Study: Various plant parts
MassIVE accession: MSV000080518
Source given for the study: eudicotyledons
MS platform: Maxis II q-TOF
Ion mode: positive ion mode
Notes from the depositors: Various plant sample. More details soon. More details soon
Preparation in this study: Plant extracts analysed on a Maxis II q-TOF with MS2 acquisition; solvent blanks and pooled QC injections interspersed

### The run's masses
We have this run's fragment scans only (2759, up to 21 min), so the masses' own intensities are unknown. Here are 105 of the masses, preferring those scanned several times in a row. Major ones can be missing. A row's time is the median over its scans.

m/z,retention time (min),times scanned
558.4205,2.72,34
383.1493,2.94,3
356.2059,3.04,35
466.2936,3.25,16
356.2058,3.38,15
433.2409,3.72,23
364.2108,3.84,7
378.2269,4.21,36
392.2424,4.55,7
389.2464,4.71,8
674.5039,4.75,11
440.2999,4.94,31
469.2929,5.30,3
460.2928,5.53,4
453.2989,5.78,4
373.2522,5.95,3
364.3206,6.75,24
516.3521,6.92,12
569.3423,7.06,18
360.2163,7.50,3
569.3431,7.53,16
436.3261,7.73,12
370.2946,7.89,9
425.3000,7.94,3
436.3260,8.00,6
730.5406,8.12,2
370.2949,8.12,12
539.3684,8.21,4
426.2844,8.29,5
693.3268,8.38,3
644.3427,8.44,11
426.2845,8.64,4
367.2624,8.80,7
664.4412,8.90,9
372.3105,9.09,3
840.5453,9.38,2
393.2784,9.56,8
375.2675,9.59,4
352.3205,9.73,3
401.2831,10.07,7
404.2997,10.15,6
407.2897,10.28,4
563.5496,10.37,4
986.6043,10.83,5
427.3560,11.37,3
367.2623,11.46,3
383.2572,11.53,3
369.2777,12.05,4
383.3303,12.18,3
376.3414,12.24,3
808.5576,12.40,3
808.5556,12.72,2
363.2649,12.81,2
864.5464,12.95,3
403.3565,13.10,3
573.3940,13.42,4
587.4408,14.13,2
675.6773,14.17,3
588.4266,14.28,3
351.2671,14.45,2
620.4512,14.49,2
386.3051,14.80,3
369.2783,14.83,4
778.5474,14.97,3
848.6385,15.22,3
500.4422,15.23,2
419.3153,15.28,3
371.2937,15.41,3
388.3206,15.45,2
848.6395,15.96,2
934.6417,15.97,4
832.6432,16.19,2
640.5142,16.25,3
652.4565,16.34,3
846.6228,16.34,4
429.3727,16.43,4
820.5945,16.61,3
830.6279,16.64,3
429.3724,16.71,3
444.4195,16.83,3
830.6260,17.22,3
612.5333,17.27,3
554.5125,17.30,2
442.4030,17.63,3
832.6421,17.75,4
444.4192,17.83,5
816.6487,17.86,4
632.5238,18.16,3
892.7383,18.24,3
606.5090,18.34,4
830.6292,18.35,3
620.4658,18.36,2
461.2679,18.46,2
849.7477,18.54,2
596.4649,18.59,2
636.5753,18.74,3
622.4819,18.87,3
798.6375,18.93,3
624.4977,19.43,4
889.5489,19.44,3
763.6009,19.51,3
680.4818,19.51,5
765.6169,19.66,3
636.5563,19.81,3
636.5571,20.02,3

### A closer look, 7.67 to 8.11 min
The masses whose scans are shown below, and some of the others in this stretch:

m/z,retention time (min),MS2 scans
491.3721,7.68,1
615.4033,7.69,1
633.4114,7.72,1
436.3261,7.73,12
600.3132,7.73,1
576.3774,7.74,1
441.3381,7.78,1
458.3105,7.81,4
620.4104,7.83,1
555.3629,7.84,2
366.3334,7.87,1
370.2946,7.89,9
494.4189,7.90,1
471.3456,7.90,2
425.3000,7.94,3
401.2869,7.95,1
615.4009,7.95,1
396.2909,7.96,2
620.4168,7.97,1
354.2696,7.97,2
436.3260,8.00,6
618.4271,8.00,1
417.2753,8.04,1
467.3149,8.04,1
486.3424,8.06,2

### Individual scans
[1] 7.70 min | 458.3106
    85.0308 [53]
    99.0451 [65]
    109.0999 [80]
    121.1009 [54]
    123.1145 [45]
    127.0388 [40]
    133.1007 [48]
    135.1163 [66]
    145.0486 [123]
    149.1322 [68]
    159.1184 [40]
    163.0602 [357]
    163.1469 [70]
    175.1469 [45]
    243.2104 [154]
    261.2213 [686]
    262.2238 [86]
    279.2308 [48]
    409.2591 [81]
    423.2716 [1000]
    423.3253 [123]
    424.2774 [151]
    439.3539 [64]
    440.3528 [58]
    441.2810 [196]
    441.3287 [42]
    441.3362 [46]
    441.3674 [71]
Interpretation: Ion C24H44NO7+, likely [M+NH4]+ of C24H40O7; structure open. Confidence 0.98.
Peaks: 441.2810: C24H41O7+ (loss of NH3); 423.2716: C24H39O6+ (loss of H2O + NH3); 279.2308: C18H31O2+ (loss of C6H13NO5); 261.2213: C18H29O+ (loss of C6H15NO6); 243.2104: C18H27+; 163.1469: C12H19+; 163.0602: C6H11O5+; 145.0486: C6H9O4+; 127.0388: C6H7O3+; 109.0999: C8H13+

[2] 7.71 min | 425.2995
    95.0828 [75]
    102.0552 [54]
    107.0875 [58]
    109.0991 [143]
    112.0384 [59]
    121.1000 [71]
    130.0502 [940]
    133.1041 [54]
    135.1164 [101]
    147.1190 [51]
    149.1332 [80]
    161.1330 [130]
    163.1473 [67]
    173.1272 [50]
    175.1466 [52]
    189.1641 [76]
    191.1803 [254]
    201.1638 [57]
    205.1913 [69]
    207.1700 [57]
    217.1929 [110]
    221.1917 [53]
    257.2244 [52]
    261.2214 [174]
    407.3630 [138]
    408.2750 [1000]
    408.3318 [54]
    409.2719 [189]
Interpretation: Best ion formula, uncertain: C23H41N2O5+. Confidence 0.84.
Peaks: 408.2750: C23H38NO5+ (loss of NH3); 261.2214: C18H29O+ (loss of C5H12N2O4); 257.2244: C19H29+ (loss of C4H12N2O5); 207.1700: C9H23N2O3+; 201.1638: C15H21+; 163.1473: C12H19+; 130.0502: C5H8NO3+; 112.0384: C5H6NO2+; 102.0552: C4H8NO2+

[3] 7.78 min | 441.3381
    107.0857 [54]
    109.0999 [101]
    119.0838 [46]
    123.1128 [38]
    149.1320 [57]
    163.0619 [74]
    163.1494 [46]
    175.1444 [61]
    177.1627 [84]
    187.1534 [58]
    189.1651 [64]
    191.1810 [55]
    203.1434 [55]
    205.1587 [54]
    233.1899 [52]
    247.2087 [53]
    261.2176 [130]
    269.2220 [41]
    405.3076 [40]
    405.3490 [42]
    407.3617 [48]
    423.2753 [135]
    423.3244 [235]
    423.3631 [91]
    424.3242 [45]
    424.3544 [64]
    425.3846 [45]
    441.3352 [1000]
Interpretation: By mass alone: 107.0857 C8H11+.

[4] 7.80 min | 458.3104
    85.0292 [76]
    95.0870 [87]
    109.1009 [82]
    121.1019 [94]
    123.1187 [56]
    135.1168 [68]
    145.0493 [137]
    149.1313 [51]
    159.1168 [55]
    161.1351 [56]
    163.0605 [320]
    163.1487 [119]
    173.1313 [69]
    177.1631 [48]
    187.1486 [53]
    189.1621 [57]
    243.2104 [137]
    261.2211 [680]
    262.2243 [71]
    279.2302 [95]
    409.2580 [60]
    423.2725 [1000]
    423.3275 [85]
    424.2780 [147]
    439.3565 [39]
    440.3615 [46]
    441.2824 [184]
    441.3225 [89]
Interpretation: Ion C24H44NO7+, likely [M+NH4]+ of C24H40O7; structure open. Confidence 0.99.
Peaks: 441.2824: C24H41O7+ (loss of NH3); 423.2725: C24H39O6+ (loss of H2O + NH3); 409.2580: C23H37O6+; 279.2302: C18H31O2+ (loss of C6H13NO5); 261.2211: C18H29O+ (loss of C6H15NO6); 243.2104: C18H27+; 189.1621: C14H21+; 177.1631: C13H21+; 163.0605: C6H11O5+; 159.1168: C12H15+; 145.0493: C6H9O4+; 109.1009: C8H13+

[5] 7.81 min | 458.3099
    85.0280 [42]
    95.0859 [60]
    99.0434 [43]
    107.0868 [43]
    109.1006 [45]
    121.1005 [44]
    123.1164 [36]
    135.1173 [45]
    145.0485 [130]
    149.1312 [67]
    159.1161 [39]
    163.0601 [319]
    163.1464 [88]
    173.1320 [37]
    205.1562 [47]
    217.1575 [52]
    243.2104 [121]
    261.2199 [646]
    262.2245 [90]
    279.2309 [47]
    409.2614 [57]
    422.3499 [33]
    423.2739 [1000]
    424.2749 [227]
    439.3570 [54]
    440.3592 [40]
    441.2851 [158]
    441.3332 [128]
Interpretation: Ion C24H44NO7+, likely [M+NH4]+ of C24H40O7; structure open. Confidence 0.99.
Peaks: 441.2851: C24H41O7+ (loss of NH3); 423.2739: C24H39O6+ (loss of H2O + NH3); 279.2309: C18H31O2+ (loss of C6H13NO5); 261.2199: C18H29O+ (loss of C6H15NO6); 243.2104: C18H27+; 217.1575: C15H21O+; 163.0601: C6H11O5+; 145.0485: C6H9O4+; 109.1006: C8H13+; 99.0434: C5H7O2+; 95.0859: C7H11+; 85.0280: C4H5O2+

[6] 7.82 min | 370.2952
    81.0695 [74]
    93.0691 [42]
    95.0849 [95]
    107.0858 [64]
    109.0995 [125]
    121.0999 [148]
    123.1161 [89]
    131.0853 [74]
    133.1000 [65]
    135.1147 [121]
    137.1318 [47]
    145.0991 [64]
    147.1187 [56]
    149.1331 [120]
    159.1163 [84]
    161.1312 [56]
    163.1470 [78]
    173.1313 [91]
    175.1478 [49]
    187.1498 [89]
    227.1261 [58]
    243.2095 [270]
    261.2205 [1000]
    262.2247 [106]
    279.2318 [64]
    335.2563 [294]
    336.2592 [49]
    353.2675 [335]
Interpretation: Ion C21H40NO4+, likely [M+NH4]+ of C21H36O4; structure open. Confidence 1.00.
Peaks: 353.2675: C21H37O4+ (loss of NH3); 335.2563: C21H35O3+ (loss of H2O + NH3); 279.2318: C18H31O2+ (loss of C3H9NO2); 261.2205: C18H29O+; 243.2095: C18H27+; 227.1261: C12H19O4+ (loss of C9H21N); 163.1470: C12H19+; 159.1163: C12H15+; 137.1318: C10H17+; 131.0853: C10H11+; 107.0858: C8H11+; 95.0849: C7H11+; 93.0691: C7H9+; 81.0695: C6H9+

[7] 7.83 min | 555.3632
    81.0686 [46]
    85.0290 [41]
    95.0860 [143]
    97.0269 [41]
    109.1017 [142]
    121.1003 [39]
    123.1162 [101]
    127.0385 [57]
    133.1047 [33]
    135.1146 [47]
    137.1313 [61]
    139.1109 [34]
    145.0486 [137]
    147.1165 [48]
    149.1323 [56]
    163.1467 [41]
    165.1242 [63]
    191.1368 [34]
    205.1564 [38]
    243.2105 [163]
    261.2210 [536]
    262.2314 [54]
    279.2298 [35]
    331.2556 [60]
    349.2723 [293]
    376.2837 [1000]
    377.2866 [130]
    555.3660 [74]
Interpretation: Best ion formula, uncertain: C32H52NaO6+. Another ion of the same compound would help confirm this. Confidence 0.63.
Peaks: 555.3660: C32H52NaO6+ (precursor); 349.2723: C22H37O3+; 261.2210: C18H29O+; 243.2105: C18H27+; 165.1242: C9H18NaO+; 163.1467: C12H19+; 145.0486: C6H9O4+; 137.1313: C10H17+; 127.0385: C6H7O3+; 109.1017: C8H13+; 95.0860: C7H11+; 85.0290: C4H5O2+

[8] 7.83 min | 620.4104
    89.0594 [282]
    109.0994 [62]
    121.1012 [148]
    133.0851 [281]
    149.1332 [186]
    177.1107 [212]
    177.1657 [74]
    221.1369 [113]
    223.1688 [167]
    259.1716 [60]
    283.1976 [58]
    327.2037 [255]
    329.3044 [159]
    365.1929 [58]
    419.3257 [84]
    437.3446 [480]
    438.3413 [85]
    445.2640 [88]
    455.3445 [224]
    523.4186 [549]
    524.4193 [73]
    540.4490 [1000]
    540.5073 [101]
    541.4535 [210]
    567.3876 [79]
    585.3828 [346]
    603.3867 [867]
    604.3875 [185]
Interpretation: By mass alone: 89.0594 C4H9O2+.

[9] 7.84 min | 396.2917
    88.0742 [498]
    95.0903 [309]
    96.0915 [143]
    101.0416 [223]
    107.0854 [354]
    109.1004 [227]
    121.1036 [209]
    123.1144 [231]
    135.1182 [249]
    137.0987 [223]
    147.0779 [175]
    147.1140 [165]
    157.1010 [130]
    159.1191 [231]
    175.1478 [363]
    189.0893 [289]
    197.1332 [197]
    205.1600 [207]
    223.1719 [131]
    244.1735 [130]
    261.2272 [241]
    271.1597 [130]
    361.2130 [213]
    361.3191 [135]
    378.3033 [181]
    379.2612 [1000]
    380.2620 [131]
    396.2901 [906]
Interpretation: By mass alone: 157.1010 C12H13+, 109.1004 C8H13+, 107.0854 C8H11+.

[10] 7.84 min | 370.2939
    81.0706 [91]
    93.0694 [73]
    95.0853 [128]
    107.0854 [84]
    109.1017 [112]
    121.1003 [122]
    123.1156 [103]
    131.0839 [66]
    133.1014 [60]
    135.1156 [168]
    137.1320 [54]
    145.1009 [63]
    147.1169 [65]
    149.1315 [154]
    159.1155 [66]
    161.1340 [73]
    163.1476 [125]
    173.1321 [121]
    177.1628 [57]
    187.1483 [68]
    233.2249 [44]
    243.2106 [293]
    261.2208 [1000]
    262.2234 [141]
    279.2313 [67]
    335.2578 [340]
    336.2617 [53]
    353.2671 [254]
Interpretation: Ion C21H40NO4+, likely [M+NH4]+ of C21H36O4; structure open. Confidence 1.00.
Peaks: 353.2671: C21H37O4+ (loss of NH3); 335.2578: C21H35O3+ (loss of H2O + NH3); 279.2313: C18H31O2+ (loss of C3H9NO2); 261.2208: C18H29O+; 243.2106: C18H27+; 233.2249: C17H29+ (loss of C4H11NO4); 187.1483: C14H19+; 177.1628: C13H21+ (loss of C8H19NO4); 163.1476: C12H19+; 159.1155: C12H15+; 145.1009: C11H13+; 137.1320: C10H17+; 109.1017: C8H13+; 107.0854: C8H11+; 95.0853: C7H11+; 93.0694: C7H9+; 81.0706: C6H9+

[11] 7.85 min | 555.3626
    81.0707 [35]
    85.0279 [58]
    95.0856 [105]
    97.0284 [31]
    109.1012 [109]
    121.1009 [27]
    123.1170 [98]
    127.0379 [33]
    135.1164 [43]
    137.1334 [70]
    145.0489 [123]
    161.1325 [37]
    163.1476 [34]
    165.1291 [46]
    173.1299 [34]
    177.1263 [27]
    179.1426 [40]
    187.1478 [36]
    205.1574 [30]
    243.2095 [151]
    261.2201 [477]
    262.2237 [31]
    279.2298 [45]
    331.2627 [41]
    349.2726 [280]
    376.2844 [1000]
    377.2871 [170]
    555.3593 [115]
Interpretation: By mass alone: 109.1012 C8H13+, 95.0856 C7H11+, 85.0279 C4H5O2+. Formula candidates: C29H51N2O8+, score 0.43.

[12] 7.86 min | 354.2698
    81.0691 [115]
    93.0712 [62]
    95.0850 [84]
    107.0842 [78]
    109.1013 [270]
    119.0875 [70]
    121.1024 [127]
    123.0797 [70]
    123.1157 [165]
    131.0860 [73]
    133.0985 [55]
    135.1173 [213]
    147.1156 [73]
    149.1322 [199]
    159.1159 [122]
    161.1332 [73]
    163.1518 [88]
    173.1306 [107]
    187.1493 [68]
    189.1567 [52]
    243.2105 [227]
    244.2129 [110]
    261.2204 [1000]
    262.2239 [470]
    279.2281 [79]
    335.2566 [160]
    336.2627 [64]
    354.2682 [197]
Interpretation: By mass alone: 109.1013 C8H13+, 95.0850 C7H11+, 81.0691 C6H9+.

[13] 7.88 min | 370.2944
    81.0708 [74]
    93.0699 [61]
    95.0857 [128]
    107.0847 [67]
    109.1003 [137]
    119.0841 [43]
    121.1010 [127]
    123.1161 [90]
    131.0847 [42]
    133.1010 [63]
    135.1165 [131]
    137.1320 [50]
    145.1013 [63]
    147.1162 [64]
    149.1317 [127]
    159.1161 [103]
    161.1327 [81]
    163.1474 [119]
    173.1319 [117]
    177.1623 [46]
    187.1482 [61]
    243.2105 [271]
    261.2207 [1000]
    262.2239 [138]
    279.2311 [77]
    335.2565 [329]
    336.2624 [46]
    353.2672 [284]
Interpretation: Ion C21H40NO4+, likely [M+NH4]+ of C21H36O4; structure open. Confidence 1.00.
Peaks: 353.2672: C21H37O4+ (loss of NH3); 335.2565: C21H35O3+ (loss of H2O + NH3); 279.2311: C18H31O2+ (loss of C3H9NO2); 261.2207: C18H29O+; 243.2105: C18H27+; 187.1482: C14H19+; 177.1623: C13H21+ (loss of C8H19NO4); 163.1474: C12H19+; 159.1161: C12H15+; 145.1013: C11H13+; 137.1320: C10H17+; 131.0847: C10H11+; 109.1003: C8H13+; 107.0847: C8H11+; 95.0857: C7H11+; 93.0699: C7H9+

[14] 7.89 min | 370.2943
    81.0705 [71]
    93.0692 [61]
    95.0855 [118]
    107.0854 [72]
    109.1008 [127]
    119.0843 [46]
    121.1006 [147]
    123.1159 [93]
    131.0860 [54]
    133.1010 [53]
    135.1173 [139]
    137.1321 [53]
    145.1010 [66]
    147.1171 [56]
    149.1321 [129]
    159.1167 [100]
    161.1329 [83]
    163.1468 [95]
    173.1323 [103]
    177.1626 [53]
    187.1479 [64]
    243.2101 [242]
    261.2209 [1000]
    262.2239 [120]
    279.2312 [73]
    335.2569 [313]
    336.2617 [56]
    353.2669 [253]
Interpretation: Probably MG 18:3, C21H36O4, as [M+NH4]+. Confidence 0.87.
Peaks: 353.2669: C21H37O4+ (loss of NH3); 335.2569: C21H35O3+ (loss of H2O + NH3); 279.2312: C18H31O2+ (loss of C3H9NO2); 261.2209: C18H29O+; 243.2101: C18H27+; 187.1479: C14H19+; 177.1626: C13H21+ (loss of C8H19NO4); 163.1468: C12H19+; 159.1167: C12H15+; 145.1010: C11H13+; 137.1321: C10H17+; 131.0860: C10H11+; 119.0843: C9H11+; 109.1008: C8H13+; 107.0854: C8H11+; 95.0855: C7H11+; 93.0692: C7H9+; 81.0705: C6H9+

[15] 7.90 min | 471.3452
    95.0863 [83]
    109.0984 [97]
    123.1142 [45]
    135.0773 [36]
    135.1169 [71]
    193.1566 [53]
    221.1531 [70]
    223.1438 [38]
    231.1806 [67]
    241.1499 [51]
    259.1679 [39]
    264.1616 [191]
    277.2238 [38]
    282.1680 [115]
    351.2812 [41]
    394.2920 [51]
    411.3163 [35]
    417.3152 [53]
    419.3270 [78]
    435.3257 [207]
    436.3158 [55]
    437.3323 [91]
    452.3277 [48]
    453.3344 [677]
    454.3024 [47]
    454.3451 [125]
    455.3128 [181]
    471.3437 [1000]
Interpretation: Composition C30H47O4+; not identified further. Confidence 1.00.
Peaks: 471.3437: C30H47O4+ (precursor); 455.3128: C29H43O4+ (loss of CH4); 453.3344: C30H45O3+ (loss of H2O); 435.3257: C30H43O2+ (loss of 2 H2O); 417.3152: C30H41O+ (loss of 3 H2O); 259.1679: C17H23O2+; 221.1531: C14H21O2+

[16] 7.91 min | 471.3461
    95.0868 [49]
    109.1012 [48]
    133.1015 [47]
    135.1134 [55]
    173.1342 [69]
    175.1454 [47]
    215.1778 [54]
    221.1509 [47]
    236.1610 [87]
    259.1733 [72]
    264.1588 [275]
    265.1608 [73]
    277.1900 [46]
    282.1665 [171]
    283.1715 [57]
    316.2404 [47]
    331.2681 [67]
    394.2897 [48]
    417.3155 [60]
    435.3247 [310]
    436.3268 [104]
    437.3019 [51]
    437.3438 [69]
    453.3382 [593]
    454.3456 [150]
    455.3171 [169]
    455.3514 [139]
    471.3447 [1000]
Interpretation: Composition C30H47O4+; not identified further.

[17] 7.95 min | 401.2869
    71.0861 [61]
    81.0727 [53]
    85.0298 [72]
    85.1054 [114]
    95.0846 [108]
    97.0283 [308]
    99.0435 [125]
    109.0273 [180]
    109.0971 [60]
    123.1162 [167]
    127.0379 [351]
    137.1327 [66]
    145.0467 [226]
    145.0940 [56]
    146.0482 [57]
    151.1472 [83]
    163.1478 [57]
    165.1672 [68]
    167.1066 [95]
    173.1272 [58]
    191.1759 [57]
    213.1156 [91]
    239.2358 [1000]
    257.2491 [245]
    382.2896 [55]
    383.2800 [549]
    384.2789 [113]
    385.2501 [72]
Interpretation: Composition C22H41O6+; not identified further. Confidence 1.00.
Peaks: 239.2358: C16H31O+ (loss of C6H10O5); 167.1066: C10H15O2+; 163.1478: C12H19+; 151.1472: C11H19+; 137.1327: C10H17+; 127.0379: C6H7O3+; 109.0273: C6H5O2+; 99.0435: C5H7O2+; 97.0283: C5H5O2+; 95.0846: C7H11+; 71.0861: C5H11+

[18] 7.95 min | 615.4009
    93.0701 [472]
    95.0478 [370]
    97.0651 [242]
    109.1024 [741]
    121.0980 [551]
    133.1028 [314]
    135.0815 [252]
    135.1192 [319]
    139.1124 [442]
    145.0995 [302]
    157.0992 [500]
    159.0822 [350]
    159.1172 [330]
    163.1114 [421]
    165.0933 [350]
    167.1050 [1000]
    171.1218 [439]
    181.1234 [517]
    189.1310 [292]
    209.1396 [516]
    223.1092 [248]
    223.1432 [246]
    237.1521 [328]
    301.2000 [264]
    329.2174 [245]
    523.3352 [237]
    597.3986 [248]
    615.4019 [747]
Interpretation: By mass alone: 163.1114 C11H15O+, 97.0651 C6H9O+, 93.0701 C7H9+.

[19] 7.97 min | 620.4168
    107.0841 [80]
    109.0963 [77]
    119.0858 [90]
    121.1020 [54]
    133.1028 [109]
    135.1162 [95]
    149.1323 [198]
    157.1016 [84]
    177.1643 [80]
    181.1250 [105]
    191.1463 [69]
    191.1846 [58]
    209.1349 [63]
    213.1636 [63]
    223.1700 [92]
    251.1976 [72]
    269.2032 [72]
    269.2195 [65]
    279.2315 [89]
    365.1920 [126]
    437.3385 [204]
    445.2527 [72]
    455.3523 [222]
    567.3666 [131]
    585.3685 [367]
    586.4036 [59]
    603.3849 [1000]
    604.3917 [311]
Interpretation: By mass alone: 119.0858 C9H11+.

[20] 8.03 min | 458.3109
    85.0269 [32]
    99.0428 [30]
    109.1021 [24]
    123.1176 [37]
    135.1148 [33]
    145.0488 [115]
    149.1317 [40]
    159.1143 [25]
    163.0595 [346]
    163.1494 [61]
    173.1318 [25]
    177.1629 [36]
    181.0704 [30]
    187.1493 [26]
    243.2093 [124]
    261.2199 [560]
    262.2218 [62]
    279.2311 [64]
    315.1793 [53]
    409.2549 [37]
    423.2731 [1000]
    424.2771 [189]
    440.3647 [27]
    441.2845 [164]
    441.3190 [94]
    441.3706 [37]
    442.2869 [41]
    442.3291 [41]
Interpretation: Ion C24H44NO7+, likely [M+NH4]+ of C24H40O7; structure open. Confidence 0.99.
Peaks: 441.2845: C24H41O7+ (loss of NH3); 423.2731: C24H39O6+ (loss of H2O + NH3); 315.1793: C16H27O6+ (loss of C8H17NO); 279.2311: C18H31O2+ (loss of C6H13NO5); 261.2199: C18H29O+ (loss of C6H15NO6); 243.2093: C18H27+; 163.0595: C6H11O5+; 145.0488: C6H9O4+

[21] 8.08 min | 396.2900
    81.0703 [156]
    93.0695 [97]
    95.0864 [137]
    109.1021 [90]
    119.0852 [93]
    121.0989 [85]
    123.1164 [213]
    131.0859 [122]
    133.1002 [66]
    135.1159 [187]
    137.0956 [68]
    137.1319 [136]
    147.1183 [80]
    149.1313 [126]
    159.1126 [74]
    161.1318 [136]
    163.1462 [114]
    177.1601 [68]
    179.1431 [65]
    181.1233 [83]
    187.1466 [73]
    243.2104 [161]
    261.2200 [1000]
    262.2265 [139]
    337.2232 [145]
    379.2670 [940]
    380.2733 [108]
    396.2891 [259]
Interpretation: By mass alone: 159.1126 C7H15N2O2+, 137.1319 C10H17+, 137.0956 C9H13O+, 119.0852 C9H11+, 93.0695 C7H9+, 81.0703 C6H9+.

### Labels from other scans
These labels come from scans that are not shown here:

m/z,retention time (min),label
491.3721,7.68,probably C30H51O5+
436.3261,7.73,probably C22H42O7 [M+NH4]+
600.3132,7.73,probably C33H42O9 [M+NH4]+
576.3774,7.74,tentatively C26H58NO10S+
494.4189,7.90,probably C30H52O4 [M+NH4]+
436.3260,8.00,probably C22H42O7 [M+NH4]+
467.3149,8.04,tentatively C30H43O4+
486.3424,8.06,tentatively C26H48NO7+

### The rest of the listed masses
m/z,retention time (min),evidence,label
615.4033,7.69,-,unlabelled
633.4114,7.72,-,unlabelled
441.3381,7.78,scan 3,unlabelled
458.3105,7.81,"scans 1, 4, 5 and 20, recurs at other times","probably C24H40O7 [M+NH4]+ (perhaps background, or a peak's tail)"
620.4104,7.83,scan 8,unlabelled
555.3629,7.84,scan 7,tentatively C32H52NaO6+
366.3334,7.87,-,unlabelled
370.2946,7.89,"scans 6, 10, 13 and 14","likely MG 18:3, C21H36O4 [M+NH4]+"
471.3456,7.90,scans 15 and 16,C30H47O4+
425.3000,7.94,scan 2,tentatively C23H41N2O5+
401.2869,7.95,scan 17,C22H41O6+
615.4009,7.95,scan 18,unlabelled
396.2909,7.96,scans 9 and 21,unlabelled
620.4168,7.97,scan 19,unlabelled
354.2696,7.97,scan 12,unlabelled
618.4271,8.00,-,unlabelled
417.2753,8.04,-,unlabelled